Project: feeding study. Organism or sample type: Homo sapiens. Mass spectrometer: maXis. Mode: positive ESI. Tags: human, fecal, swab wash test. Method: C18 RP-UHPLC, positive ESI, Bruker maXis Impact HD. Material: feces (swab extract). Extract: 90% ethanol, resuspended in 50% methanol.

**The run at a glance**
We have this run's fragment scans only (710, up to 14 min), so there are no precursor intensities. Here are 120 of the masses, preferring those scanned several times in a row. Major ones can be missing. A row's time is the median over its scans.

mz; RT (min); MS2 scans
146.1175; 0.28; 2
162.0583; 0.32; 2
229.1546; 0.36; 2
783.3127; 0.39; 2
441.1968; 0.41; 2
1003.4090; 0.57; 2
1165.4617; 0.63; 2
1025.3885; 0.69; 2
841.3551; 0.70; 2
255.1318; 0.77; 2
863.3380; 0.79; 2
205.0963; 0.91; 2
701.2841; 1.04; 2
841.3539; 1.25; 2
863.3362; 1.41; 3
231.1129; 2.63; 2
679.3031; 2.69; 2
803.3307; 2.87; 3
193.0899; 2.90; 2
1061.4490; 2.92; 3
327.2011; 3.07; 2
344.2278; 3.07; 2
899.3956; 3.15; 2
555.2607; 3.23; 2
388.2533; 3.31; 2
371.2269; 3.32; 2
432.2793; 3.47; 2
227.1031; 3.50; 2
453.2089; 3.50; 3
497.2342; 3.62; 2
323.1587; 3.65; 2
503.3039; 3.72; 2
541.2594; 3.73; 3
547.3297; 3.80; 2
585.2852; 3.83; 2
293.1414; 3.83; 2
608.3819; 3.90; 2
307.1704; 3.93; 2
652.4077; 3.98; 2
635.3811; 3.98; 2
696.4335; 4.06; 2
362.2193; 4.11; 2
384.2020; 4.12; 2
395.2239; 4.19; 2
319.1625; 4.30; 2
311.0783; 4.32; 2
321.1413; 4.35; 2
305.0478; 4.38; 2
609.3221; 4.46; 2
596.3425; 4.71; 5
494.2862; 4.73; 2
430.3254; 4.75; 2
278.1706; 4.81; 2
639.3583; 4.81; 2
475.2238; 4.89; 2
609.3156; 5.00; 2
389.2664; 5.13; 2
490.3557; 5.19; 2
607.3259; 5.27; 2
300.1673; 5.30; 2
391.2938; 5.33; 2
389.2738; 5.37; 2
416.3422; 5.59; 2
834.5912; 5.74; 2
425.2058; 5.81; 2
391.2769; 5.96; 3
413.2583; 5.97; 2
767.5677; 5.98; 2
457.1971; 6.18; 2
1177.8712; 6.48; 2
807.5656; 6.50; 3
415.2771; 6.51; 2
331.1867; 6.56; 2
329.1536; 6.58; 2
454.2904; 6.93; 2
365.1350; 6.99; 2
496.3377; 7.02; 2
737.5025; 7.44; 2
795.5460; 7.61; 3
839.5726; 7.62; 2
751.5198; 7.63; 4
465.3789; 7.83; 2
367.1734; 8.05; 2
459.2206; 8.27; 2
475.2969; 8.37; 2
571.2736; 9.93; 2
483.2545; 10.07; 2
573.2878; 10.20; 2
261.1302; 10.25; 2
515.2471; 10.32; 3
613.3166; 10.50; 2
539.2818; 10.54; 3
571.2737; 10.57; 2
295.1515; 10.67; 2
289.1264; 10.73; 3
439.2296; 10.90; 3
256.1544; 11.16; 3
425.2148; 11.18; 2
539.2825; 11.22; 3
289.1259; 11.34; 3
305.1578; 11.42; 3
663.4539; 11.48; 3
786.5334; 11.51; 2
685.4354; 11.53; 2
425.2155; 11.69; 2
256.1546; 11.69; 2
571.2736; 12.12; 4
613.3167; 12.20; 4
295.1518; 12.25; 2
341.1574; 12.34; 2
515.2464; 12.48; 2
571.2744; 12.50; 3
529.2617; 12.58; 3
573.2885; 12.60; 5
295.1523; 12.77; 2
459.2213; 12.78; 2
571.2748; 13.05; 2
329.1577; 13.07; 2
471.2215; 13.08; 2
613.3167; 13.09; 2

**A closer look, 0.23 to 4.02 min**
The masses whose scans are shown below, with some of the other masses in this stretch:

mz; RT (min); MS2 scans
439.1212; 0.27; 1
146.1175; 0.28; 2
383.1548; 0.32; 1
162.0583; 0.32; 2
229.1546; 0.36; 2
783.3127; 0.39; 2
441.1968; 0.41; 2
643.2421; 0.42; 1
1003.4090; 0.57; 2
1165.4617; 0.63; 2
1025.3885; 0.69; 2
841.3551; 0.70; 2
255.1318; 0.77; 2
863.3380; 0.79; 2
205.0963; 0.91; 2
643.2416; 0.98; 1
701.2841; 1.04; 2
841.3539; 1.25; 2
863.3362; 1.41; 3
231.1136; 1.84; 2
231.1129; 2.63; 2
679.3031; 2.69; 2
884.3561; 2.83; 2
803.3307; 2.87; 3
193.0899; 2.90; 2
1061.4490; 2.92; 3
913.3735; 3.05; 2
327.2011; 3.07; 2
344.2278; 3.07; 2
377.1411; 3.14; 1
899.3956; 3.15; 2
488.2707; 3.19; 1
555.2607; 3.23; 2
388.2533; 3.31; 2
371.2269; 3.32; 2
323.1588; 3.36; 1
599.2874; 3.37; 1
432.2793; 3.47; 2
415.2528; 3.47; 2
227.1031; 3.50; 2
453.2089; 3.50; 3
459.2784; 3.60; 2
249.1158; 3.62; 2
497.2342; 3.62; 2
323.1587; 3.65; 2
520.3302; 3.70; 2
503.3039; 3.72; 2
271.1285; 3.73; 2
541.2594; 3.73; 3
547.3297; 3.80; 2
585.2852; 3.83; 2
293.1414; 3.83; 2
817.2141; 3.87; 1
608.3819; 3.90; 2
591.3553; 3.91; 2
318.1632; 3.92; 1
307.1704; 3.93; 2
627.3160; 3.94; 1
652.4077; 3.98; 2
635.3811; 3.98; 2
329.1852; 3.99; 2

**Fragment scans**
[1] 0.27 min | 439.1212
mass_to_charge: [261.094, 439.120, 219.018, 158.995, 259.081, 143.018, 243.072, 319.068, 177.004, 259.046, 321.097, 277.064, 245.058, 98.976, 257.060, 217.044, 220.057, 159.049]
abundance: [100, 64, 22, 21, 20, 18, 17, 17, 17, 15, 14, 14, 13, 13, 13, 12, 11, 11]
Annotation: Ranked ion formulas (unconfirmed): C14H24N4O10P+ 0.10. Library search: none.

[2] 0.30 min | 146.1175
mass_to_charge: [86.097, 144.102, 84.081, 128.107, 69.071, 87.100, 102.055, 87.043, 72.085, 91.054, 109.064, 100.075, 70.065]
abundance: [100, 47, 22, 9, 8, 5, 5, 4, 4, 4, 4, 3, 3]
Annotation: Composition C7H16NO2+; not identified further.
Peaks:
  128.107 C7H14NO+ loss of H2O
  102.055 C4H8NO2+ loss of C3H8
  87.043 C4H7O2+ loss of C3H9N
  86.097 C5H12N+ loss of C2H4O2
  84.081 C5H10N+ loss of C2H6O2
  69.071 C5H9+ loss of C2H7NO2

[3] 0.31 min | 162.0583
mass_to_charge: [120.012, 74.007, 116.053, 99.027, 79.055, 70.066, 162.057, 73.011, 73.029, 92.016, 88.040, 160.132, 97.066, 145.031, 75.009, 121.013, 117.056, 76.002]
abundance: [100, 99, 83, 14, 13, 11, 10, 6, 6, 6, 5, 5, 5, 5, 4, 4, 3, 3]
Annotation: C6H12NO2S+; most likely C6H11NO2S as [M+H]+. No structure assigned. Likely class: Carboxylic acids and derivatives.
Peaks:
  162.057 precursor
  145.031 C6H9O2S+ loss of NH3
  120.012 C3H6NO2S+ loss of C3H6
  116.053 C5H10NS+ loss of CH2O2
  99.027 C5H7S+ loss of CH5NO2
  97.066 C6H9O+ loss of H3NOS
  92.016 C2H6NOS+ loss of C4H6O
  88.040 C3H6NO2+ loss of C3H6S
  79.055 C6H7+
  74.007 C2H4NS+ loss of C4H8O2
  73.029 C3H5O2+ loss of C3H7NS
  73.011 C3H5S+ loss of C3H7NO2
  70.066 C4H8N+ loss of C2H4O2S
Structure candidates for C6H11NO2S [M+H]+, most likely first:
  S-allyl-L-cysteine, C=CCSCC(N)C(=O)O: 0.37
  other: 0.63

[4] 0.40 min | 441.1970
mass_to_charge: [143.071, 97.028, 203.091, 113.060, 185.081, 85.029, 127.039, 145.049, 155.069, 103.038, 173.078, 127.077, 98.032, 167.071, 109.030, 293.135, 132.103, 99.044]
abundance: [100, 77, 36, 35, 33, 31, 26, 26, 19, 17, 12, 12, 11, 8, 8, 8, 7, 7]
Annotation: Composition C18H33O12+; not identified further.
Peaks:
  293.135 C16H21O5+
  203.091 C9H15O5+
  185.081 C9H13O4+
  167.071 C9H11O3+
  155.069 C8H11O3+
  145.049 C6H9O4+
  143.071 C7H11O3+
  127.077 C7H11O2+
  127.039 C6H7O3+
  113.060 C6H9O2+
  109.030 C6H5O2+
  103.038 C4H7O3+
  99.044 C5H7O2+
  97.028 C5H5O2+
  85.029 C4H5O2+

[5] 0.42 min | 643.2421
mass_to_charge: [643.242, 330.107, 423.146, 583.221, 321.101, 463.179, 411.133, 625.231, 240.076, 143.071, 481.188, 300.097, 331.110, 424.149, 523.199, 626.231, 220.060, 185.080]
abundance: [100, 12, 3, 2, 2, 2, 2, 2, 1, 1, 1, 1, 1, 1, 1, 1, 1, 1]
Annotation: Precursor loses H2O to 625.231, C2H4O2 to 583.221, C6H10O5 to 481.188, C6H12O6 to 463.179. Ranked ion formulas (unconfirmed): C26H43O18+ 0.76; C39H35N2O7+ 0.09. If C26H43O18+: fragments: 625.231 C26H41O17+, 583.221 C24H39O16+, 523.199 C22H35O14+, 481.188 C20H33O13+, 463.179 C20H31O12+, 423.146 C17H27O12+, 411.133 C12H27O15+, 321.101 C9H21O12+, 185.080 C9H13O4+, 143.071 C7H11O3+. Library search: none.

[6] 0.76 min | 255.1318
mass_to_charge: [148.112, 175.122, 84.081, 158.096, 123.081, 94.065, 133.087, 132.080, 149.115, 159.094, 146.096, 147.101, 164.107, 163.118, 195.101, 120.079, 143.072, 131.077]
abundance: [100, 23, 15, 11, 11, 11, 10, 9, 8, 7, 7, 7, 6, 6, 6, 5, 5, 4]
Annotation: Composition C12H19N2O4+; not identified further. Another ion of the same compound would help confirm this.
Peaks:
  195.101 C11H15O3+ loss of CH4N2O
  175.122 C11H15N2+ loss of CH4O4
  164.107 C10H14NO+ loss of C2H5NO3
  158.096 C11H12N+
  148.112 C10H14N+
  147.101 C7H15O3+
  146.096 C10H12N+
  143.072 C7H11O3+
  133.087 C6H13O3+
  132.080 C9H10N+
  120.079 C8H10N+
  94.065 C6H8N+
  84.081 C5H10N+

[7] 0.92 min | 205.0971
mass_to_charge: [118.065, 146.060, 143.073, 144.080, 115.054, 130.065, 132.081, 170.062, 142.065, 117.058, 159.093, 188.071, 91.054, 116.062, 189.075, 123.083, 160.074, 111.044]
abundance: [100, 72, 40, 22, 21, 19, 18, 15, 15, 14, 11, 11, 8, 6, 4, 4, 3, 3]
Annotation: C11H12N2O2, seen as [M+H]+. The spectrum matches Tryptophan, NC(Cc1c[nH]c2ccccc12)C(=O)O (MSI level 2). (Indoles and derivatives).
Peaks:
  188.071 C11H10NO2+ loss of NH3
  159.093 C10H11N2+ tryptophan immonium
  146.060 C9H8NO+ loss of C2H5NO
  144.080 C10H10N+ loss of CH3NO2
  142.065 C10H8N+ loss of CH5NO2
  132.081 C9H10N+ loss of C2H3NO2
  130.065 C9H8N+ indolylmethyl (quinolinium)
  118.065 C8H8N+ loss of C3H5NO2
  115.054 C9H7+ loss of C2H6N2O2
  91.054 C7H7+

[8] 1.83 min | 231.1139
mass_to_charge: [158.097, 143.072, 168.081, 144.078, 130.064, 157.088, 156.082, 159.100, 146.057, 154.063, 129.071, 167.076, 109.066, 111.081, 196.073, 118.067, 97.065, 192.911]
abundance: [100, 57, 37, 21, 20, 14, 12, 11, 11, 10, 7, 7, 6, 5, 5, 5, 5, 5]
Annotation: Level 2: Tetrahydroharman-3-carboxylic acid | C13H14N2O2 | [M+H]+ | O=C(O)C1Cc2c([nH]c3ccccc23)C(C)N1. Class: Harmala alkaloids.
Peaks:
  196.073 C13H10NO+ loss of H2O + NH3
  168.081 C12H10N+ loss of CH5NO2
  158.097 C11H12N+ loss of C2H3NO2
  156.082 C11H10N+ loss of C2H5NO2
  130.064 C9H8N+ indolylmethyl (quinolinium)

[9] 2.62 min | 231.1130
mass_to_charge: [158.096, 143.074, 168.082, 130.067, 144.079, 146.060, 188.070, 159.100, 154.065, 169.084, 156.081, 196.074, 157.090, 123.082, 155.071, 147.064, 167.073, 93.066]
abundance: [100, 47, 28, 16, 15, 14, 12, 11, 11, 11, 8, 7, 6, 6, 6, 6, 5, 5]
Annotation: Level 2: Tetrahydroharman-3-carboxylic acid | C13H14N2O2 | [M+H]+ | c1cccc2c3c([nH]c12)C(C)NC(C(=O)O)C3. (Alkaloids and derivatives > Harmala alkaloids).
Peaks:
  196.074 C13H10NO+ loss of H2O + NH3
  188.070 C11H10NO2+ loss of C2H5N
  168.082 C12H10N+ loss of CH5NO2
  158.096 C11H12N+ loss of C2H3NO2
  156.081 C11H10N+ loss of C2H5NO2
  154.065 C11H8N+ loss of C2H7NO2
  146.060 C9H8NO+ loss of C4H7NO

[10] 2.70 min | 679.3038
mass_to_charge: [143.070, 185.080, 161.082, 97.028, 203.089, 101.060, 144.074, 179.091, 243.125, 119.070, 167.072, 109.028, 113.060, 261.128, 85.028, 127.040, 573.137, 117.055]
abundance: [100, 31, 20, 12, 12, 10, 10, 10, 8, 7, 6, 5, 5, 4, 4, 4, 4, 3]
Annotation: C27H51O19+; most likely C27H50O19 as [M+H]+. No structure assigned. This scan alone may not settle the call.
Peaks:
  261.128 C19H17O+
  203.089 C9H15O5+
  185.080 C9H13O4+
  179.091 C7H15O5+
  161.082 C7H13O4+
  143.070 C7H11O3+
  119.070 C5H11O3+
  113.060 C6H9O2+
  109.028 C6H5O2+
  101.060 C5H9O2+
  97.028 C5H5O2+

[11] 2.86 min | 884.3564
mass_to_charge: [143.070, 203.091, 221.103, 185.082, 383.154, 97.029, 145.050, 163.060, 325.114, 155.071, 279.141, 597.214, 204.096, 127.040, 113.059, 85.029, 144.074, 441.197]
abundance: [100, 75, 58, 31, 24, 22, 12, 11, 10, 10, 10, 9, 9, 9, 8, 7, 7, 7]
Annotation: By mass alone: 85.029 C4H5O2+. Formula: undetermined. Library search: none.

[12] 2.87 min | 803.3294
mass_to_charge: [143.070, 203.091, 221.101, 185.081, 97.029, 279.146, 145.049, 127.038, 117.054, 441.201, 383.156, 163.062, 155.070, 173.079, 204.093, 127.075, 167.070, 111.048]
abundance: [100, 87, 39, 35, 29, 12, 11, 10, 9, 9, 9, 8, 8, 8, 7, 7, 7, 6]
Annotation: By mass alone: 117.054 C5H9O3+. Formula: undetermined. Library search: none.

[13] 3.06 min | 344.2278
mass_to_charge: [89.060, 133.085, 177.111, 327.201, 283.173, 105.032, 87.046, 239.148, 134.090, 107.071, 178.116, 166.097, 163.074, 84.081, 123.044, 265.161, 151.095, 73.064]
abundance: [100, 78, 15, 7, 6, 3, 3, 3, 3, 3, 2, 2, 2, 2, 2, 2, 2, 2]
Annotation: Best structure, with high confidence: heptaethylene glycol, OCCOCCOCCOCCOCCOCCOCCO (C14H30O8, [M+NH4]+). Likely class: Organooxygen compounds.
Peaks:
  327.201 C14H31O8+ loss of NH3
  283.173 C12H27O7+ loss of C2H7NO
  177.111 C8H17O4+
  133.085 C6H13O3+
  89.060 C4H9O2+
Structure candidates for C14H30O8 [M+NH4]+, most likely first:
  heptaethylene glycol, OCCOCCOCCOCCOCCOCCOCCO: 0.95
  other: 0.05

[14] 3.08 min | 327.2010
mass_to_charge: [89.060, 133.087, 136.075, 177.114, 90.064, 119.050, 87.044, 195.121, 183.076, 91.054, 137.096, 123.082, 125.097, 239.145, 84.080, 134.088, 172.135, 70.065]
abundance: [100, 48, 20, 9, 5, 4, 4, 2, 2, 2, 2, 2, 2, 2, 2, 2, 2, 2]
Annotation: Comes out with scan 13, and the two masses fit one molecule, C14H30O8, as [M+NH4]+ there and [M+H]+ here. Best structure, with high confidence: heptaethylene glycol, OCCOCCOCCOCCOCCOCCOCCO (C14H30O8, [M+H]+). Likely class: Organooxygen compounds.
Peaks:
  177.114 C8H17O4+
  133.087 C6H13O3+
  119.050 C8H7O+
  89.060 C4H9O2+
  87.044 C4H7O2+
Structure candidates for C14H30O8 [M+H]+, most likely first:
  heptaethylene glycol, OCCOCCOCCOCCOCCOCCOCCO: 0.96
  other: 0.04

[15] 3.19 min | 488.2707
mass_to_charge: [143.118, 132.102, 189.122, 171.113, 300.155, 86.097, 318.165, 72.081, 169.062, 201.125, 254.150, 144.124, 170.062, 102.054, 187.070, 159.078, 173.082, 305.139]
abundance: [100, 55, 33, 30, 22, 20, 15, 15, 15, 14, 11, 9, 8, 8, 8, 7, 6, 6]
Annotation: C21H38N5O8+; most likely C21H37N5O8 as [M+H]+. No structure assigned.
Peaks:
  300.155 C13H22N3O5+
  254.150 C12H20N3O3+
  171.113 C8H15N2O2+
  170.062 C11H8NO+
  169.062 C7H9N2O3+
  144.124 C5H14N5+
  143.118 C7H15N2O+
  132.102 C6H14NO2+
  102.054 C4H8NO2+
  86.097 C5H12N+
  72.081 C4H10N+

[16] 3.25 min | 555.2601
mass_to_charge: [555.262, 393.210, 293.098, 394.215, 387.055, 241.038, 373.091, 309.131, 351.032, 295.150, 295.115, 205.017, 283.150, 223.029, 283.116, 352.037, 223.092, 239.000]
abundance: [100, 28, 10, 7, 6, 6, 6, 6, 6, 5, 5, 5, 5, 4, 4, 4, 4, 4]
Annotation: Precursor loses C6H10O5 to 393.210. Formula: undetermined. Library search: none.

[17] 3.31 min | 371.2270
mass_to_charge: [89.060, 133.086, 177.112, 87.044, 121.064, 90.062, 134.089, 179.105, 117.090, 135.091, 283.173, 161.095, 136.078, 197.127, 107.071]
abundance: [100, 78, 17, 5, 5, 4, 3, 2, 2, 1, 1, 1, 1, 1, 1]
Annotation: Best structure, with high confidence: Octaethylene glycol, OCCOCCOCCOCCOCCOCCOCCOCCO (C16H34O9, [M+H]+). Likely class: Organooxygen compounds.
Peaks:
  177.112 C8H17O4+
  133.086 C6H13O3+
  121.064 C8H9O+
  89.060 C4H9O2+
  87.044 C4H7O2+
Structure candidates for C16H34O9 [M+H]+, most likely first:
  Octaethylene glycol, OCCOCCOCCOCCOCCOCCOCCOCCO: 0.92
  other: 0.08

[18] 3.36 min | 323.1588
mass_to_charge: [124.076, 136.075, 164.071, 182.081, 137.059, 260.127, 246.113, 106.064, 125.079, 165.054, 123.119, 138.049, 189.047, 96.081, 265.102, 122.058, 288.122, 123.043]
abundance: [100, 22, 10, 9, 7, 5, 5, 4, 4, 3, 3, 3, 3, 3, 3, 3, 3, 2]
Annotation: Composition C16H23N2O5+; not identified further.
Peaks:
  260.127 C15H18NO3+ loss of CH5NO2
  246.113 C14H16NO3+ loss of C2H7NO2
  182.081 C9H12NO3+
  164.071 C9H10NO2+
  137.059 C8H9O2+
  136.075 C8H10NO+
  124.076 C7H10NO+

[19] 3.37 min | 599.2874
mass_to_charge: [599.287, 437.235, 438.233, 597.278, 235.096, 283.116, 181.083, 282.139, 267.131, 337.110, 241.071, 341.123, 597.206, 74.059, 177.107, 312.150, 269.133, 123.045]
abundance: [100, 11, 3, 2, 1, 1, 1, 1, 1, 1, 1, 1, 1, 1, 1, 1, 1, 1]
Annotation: Precursor loses C6H10O5 to 437.235. By mass alone: 74.059 C3H8NO+. Formula: undetermined. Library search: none.

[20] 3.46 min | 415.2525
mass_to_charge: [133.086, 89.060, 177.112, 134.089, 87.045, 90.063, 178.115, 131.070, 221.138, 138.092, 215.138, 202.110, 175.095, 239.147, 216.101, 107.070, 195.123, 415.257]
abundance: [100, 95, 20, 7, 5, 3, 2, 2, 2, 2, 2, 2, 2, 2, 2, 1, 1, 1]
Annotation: [M+H]+, C18H38O10, C(COCCOCCOCCOCCO)OCCOCCOCCOCCO, Nonaethylene glycol [level 2]. Class: Organooxygen compounds.
Peaks:
  415.257 precursor
  239.147 C10H23O6+
  221.138 C10H21O5+
  195.123 C8H19O5+
  177.112 C8H17O4+
  175.095 C8H15O4+
  133.086 C6H13O3+
  131.070 C6H11O3+
  107.070 C4H11O3+
  89.060 C4H9O2+
  87.045 C4H7O2+

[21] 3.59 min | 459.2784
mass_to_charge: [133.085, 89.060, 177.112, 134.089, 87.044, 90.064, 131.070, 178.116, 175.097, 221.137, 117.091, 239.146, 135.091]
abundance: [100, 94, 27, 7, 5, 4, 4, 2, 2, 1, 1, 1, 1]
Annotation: C20H42O11, [M+H]+: decaethylene glycol or an isomer (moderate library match). OCCOCCOCCOCCOCCOCCOCCOCCOCCOCCO. Compound class: Organic oxygen compounds > Organooxygen compounds.
Peaks:
  239.146 C10H23O6+
  221.137 C10H21O5+
  177.112 C8H17O4+
  175.097 C8H15O4+
  133.085 C6H13O3+
  131.070 C6H11O3+
  117.091 C6H13O2+
  89.060 C4H9O2+
  87.044 C4H7O2+

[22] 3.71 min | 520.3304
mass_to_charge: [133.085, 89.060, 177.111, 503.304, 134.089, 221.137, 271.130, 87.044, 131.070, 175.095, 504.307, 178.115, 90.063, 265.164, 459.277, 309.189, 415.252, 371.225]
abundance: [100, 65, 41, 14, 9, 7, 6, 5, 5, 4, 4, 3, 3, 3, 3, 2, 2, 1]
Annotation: C22H46O12, seen as [M+NH4]+. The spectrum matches undecaethylene glycol, OCCOCCOCCOCCOCCOCCOCCOCCOCCOCCOCCO (MSI level 2). Compound class: Organic oxygen compounds / Organooxygen compounds.
Peaks:
  503.304 C22H47O12+ loss of NH3
  271.130 C17H19O3+
  221.137 C10H21O5+
  177.111 C8H17O4+
  175.095 C8H15O4+
  133.085 C6H13O3+
  131.070 C6H11O3+
  89.060 C4H9O2+
  87.044 C4H7O2+

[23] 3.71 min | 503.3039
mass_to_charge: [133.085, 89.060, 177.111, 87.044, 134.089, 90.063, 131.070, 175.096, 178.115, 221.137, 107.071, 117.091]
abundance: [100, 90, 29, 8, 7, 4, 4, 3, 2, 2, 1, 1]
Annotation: Comes out with scan 22, and together they fit one molecule, C22H46O12, as [M+NH4]+ there and [M+H]+ here. Neutral formula C22H46O12 ([M+H]+); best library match undecaethylene glycol, SMILES OCCOCCOCCOCCOCCOCCOCCOCCOCCOCCOCCO. Compound class: Organooxygen compounds.
Peaks:
  221.137 C10H21O5+
  177.111 C8H17O4+
  175.096 C8H15O4+
  133.085 C6H13O3+
  131.070 C6H11O3+
  117.091 C6H13O2+
  107.071 C4H11O3+
  89.060 C4H9O2+
  87.044 C4H7O2+

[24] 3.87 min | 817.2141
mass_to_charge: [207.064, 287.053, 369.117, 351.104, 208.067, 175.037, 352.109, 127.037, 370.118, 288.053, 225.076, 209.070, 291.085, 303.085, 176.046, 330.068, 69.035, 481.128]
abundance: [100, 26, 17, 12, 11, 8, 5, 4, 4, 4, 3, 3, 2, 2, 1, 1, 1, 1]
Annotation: C38H41O20+; most likely C38H40O20 as [M+H]+. No structure assigned. Likely class: Flavonoids.
Peaks:
  369.117 C17H21O9+
  287.053 C15H11O6+
  207.064 C11H11O4+
  175.037 C10H7O3+
  127.037 C6H7O3+
Structure candidates for C38H40O20 [M+H]+, most likely first:
  COc1cc(C=CC(=O)OC2C(OC3C(Oc4c(-c5ccc(O)cc5)oc5cc(O)cc(O)c5c4=O)OC(CO)C(O)C3O)OC(CO)C(O)C2O)cc(OC)c1O: 0.24
  COc1cc(C=CC(=O)OCC2OC(Oc3c(-c4ccc(O)cc4)oc4cc(OC5OC(CO)C(O)C(O)C5O)cc(O)c4c3=O)C(O)C(O)C2O)cc(OC)c1O: 0.11
  COc1cc(C=CC(=O)OC2C(Oc3c(-c4ccc(OC5OC(CO)C(O)C(O)C5O)cc4)oc4cc(O)cc(O)c4c3=O)OC(CO)C(O)C2O)cc(OC)c1O: 0.06
  COc1cc(C=CC(=O)OC2C(OC3C(CO)OC(Oc4c(-c5ccc(O)cc5)oc5cc(O)cc(O)c5c4=O)C(O)C3O)OC(CO)C(O)C2O)cc(OC)c1O: 0.05
  other: 0.54

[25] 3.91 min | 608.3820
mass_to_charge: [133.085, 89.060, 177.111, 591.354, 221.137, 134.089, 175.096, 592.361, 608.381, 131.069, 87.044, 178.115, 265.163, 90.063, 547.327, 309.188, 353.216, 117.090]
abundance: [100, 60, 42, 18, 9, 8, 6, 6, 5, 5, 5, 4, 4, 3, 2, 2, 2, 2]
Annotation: HO-PEG13-OH, C26H54O14, [M+NH4]+, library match (level 2). SMILES OCCOCCOCCOCCOCCOCCOCCOCCOCCOCCOCCOCCOCCO.
Peaks:
  608.381 precursor
  591.354 C26H55O14+ loss of NH3
  265.163 C12H25O6+
  221.137 C10H21O5+
  177.111 C8H17O4+
  133.085 C6H13O3+
  117.090 C6H13O2+
  89.060 C4H9O2+
  87.044 C4H7O2+

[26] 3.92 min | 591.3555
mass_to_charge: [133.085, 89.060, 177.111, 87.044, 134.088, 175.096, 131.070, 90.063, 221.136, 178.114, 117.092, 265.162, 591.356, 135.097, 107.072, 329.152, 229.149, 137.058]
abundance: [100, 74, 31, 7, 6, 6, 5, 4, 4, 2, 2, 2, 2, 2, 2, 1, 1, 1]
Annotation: Comes out with scan 25, and the two masses fit one molecule, C26H54O14, as [M+NH4]+ there and [M+H]+ here. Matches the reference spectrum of HO-PEG13-OH. Formula C26H54O14, ion [M+H]+, structure O(CCOCCOCCO)CCOCCOCCOCCOCCOCCOCCOCCOCCOCCO.
Peaks:
  591.356 precursor
  265.162 C12H25O6+
  221.136 C10H21O5+
  177.111 C8H17O4+
  175.096 C8H15O4+
  133.085 C6H13O3+
  131.070 C6H11O3+
  117.092 C6H13O2+
  89.060 C4H9O2+
  87.044 C4H7O2+

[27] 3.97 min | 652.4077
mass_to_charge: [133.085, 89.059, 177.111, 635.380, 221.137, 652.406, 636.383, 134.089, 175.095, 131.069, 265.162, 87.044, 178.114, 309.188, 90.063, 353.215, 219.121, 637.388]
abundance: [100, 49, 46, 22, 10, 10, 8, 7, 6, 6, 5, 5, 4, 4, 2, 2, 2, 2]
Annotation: C28H58O15, [M+NH4]+: HO-PEG14-OH or an isomer (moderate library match). OCCOCCOCCOCCOCCOCCOCCOCCOCCOCCOCCOCCOCCOCCO.
Peaks:
  652.406 precursor
  221.137 C10H21O5+
  177.111 C8H17O4+
  175.095 C8H15O4+
  133.085 C6H13O3+
  131.069 C6H11O3+
  89.059 C4H9O2+
  87.044 C4H7O2+

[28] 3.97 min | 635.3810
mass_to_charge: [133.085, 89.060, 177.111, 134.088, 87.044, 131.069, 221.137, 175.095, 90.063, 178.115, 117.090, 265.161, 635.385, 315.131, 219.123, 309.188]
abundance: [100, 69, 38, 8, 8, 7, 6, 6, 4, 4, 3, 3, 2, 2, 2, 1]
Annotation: Elutes with scan 27, and the two masses fit one molecule, C28H58O15, as [M+NH4]+ there and [M+H]+ here. Likely HO-PEG14-OH, OCCOCCOCCOCCOCCOCCOCCOCCOCCOCCOCCOCCOCCOCCO (C28H58O15, [M+H]+). Likely class: Organooxygen compounds.
Peaks:
  635.385 precursor
  221.137 C10H21O5+
  177.111 C8H17O4+
  175.095 C8H15O4+
  133.085 C6H13O3+
  131.069 C6H11O3+
  89.060 C4H9O2+
  87.044 C4H7O2+
Structure candidates for C28H58O15 [M+H]+, most likely first:
  HO-PEG14-OH, OCCOCCOCCOCCOCCOCCOCCOCCOCCOCCOCCOCCOCCOCCO: 0.81
  other: 0.19

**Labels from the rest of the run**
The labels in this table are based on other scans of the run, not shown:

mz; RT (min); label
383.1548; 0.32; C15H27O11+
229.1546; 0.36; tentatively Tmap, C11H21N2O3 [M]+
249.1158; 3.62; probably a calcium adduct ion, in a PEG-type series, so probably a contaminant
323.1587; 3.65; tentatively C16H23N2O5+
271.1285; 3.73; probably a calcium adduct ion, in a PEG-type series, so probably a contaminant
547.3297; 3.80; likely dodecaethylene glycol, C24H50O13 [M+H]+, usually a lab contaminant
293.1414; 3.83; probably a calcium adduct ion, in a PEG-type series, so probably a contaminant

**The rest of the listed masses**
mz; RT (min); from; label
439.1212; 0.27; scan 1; unlabelled
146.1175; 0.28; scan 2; C7H16NO2+
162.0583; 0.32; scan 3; probably C6H11NO2S [M+H]+
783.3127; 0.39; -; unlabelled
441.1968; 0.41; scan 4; C18H33O12+
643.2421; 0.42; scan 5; unlabelled
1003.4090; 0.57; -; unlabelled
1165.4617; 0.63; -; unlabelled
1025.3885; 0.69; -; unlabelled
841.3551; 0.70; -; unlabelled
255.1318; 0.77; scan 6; probably C12H19N2O4+
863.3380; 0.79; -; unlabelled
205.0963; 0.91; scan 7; putatively Tryptophan, C11H12N2O2 [M+H]+
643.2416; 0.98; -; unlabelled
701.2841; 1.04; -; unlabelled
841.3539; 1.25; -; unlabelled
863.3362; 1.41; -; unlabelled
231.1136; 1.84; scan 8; putatively Tetrahydroharman-3-carboxylic acid, C13H14N2O2 [M+H]+
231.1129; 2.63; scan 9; putatively Tetrahydroharman-3-carboxylic acid, C13H14N2O2 [M+H]+
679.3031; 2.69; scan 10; probably C27H50O19 [M+H]+
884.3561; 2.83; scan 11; unlabelled
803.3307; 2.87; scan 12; unlabelled
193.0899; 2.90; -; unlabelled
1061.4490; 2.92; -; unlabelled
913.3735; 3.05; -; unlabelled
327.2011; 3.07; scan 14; heptaethylene glycol, C14H30O8 [M+H]+, usually a lab contaminant
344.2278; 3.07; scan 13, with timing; probably [M+NH4]+ of the molecule that gives 327.2011 (heptaethylene glycol), usually a lab contaminant
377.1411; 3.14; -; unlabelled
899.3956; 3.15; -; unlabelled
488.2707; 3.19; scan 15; probably C21H37N5O8 [M+H]+
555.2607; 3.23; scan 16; unlabelled
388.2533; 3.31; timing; probably [M+NH4]+ of the molecule that gives 371.2269 (Octaethylene glycol), usually a lab contaminant
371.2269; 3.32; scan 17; Octaethylene glycol, C16H34O9 [M+H]+, usually a lab contaminant
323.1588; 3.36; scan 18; C16H23N2O5+
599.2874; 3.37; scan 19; unlabelled
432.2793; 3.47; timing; probably [M+NH4]+ of the molecule that gives 415.2528 (putatively Nonaethylene glycol), usually a lab contaminant
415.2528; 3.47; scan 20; putatively Nonaethylene glycol, C18H38O10 [M+H]+, usually a lab contaminant
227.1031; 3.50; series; probably an ethoxylated polymer, in a series with steps of C2H4O
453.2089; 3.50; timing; probably [M+K]+ of the molecule that gives 415.2528 (putatively Nonaethylene glycol), usually a lab contaminant
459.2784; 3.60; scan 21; tentatively decaethylene glycol or an isomer, C20H42O11 [M+H]+, usually a lab contaminant
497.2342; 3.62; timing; probably [M+K]+ of the molecule that gives 459.2784 (tentatively decaethylene glycol or an isomer), usually a lab contaminant
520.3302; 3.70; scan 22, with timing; probably [M+NH4]+ of the molecule that gives 503.3039 (putatively undecaethylene glycol), usually a lab contaminant
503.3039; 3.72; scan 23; putatively undecaethylene glycol, C22H46O12 [M+H]+, usually a lab contaminant
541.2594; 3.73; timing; probably [M+K]+ of the molecule that gives 503.3039 (putatively undecaethylene glycol), usually a lab contaminant
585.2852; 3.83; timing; probably [M+K]+ of the molecule that gives 547.3297 (likely dodecaethylene glycol), usually a lab contaminant
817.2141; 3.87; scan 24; probably C38H40O20 [M+H]+
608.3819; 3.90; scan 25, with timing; probably [M+NH4]+ of the molecule that gives 591.3553 (putatively HO-PEG13-OH), usually a lab contaminant
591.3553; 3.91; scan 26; putatively HO-PEG13-OH, C26H54O14 [M+H]+, usually a lab contaminant
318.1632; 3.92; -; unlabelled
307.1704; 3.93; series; probably an ethoxylated polymer, in a series with steps of C2H4O
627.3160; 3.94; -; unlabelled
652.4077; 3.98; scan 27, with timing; probably [M+NH4]+ of the molecule that gives 635.3811 (likely HO-PEG14-OH), usually a lab contaminant
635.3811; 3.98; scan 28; likely HO-PEG14-OH, C28H58O15 [M+H]+, usually a lab contaminant
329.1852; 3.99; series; probably an ethoxylated polymer, in a series with steps of C2H4O

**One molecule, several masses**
- At 3.07 min, 2 masses probably come from one molecule, heptaethylene glycol (C14H30O8), usually a lab contaminant: 327.2011 [M+H]+ and 344.2278 [M+NH4]+.
- At 3.32 min, 2 masses probably come from one molecule, Octaethylene glycol (C16H34O9), usually a lab contaminant: 371.2269 [M+H]+ and 388.2533 [M+NH4]+.
- At 3.47 min, 3 masses probably come from one molecule, putatively Nonaethylene glycol (C18H38O10), usually a lab contaminant: 415.2528 [M+H]+, 432.2793 [M+NH4]+ and 453.2089 [M+K]+.
- At 3.60 min, 2 masses probably come from one molecule, tentatively decaethylene glycol or an isomer (C20H42O11), usually a lab contaminant: 459.2784 [M+H]+ and 497.2342 [M+K]+.
- At 3.72 min, 3 masses probably come from one molecule, putatively undecaethylene glycol (C22H46O12), usually a lab contaminant: 503.3039 [M+H]+, 520.3302 [M+NH4]+ and 541.2594 [M+K]+.
- At 3.80 min, 2 masses probably come from one molecule, likely dodecaethylene glycol (C24H50O13), usually a lab contaminant: 547.3297 [M+H]+ and 585.2852 [M+K]+.
- At 3.91 min, 2 masses probably come from one molecule, putatively HO-PEG13-OH (C26H54O14), usually a lab contaminant: 591.3553 [M+H]+ and 608.3819 [M+NH4]+.
- At 3.98 min, 2 masses probably come from one molecule, likely HO-PEG14-OH (C28H58O15), usually a lab contaminant: 635.3811 [M+H]+ and 652.4077 [M+NH4]+.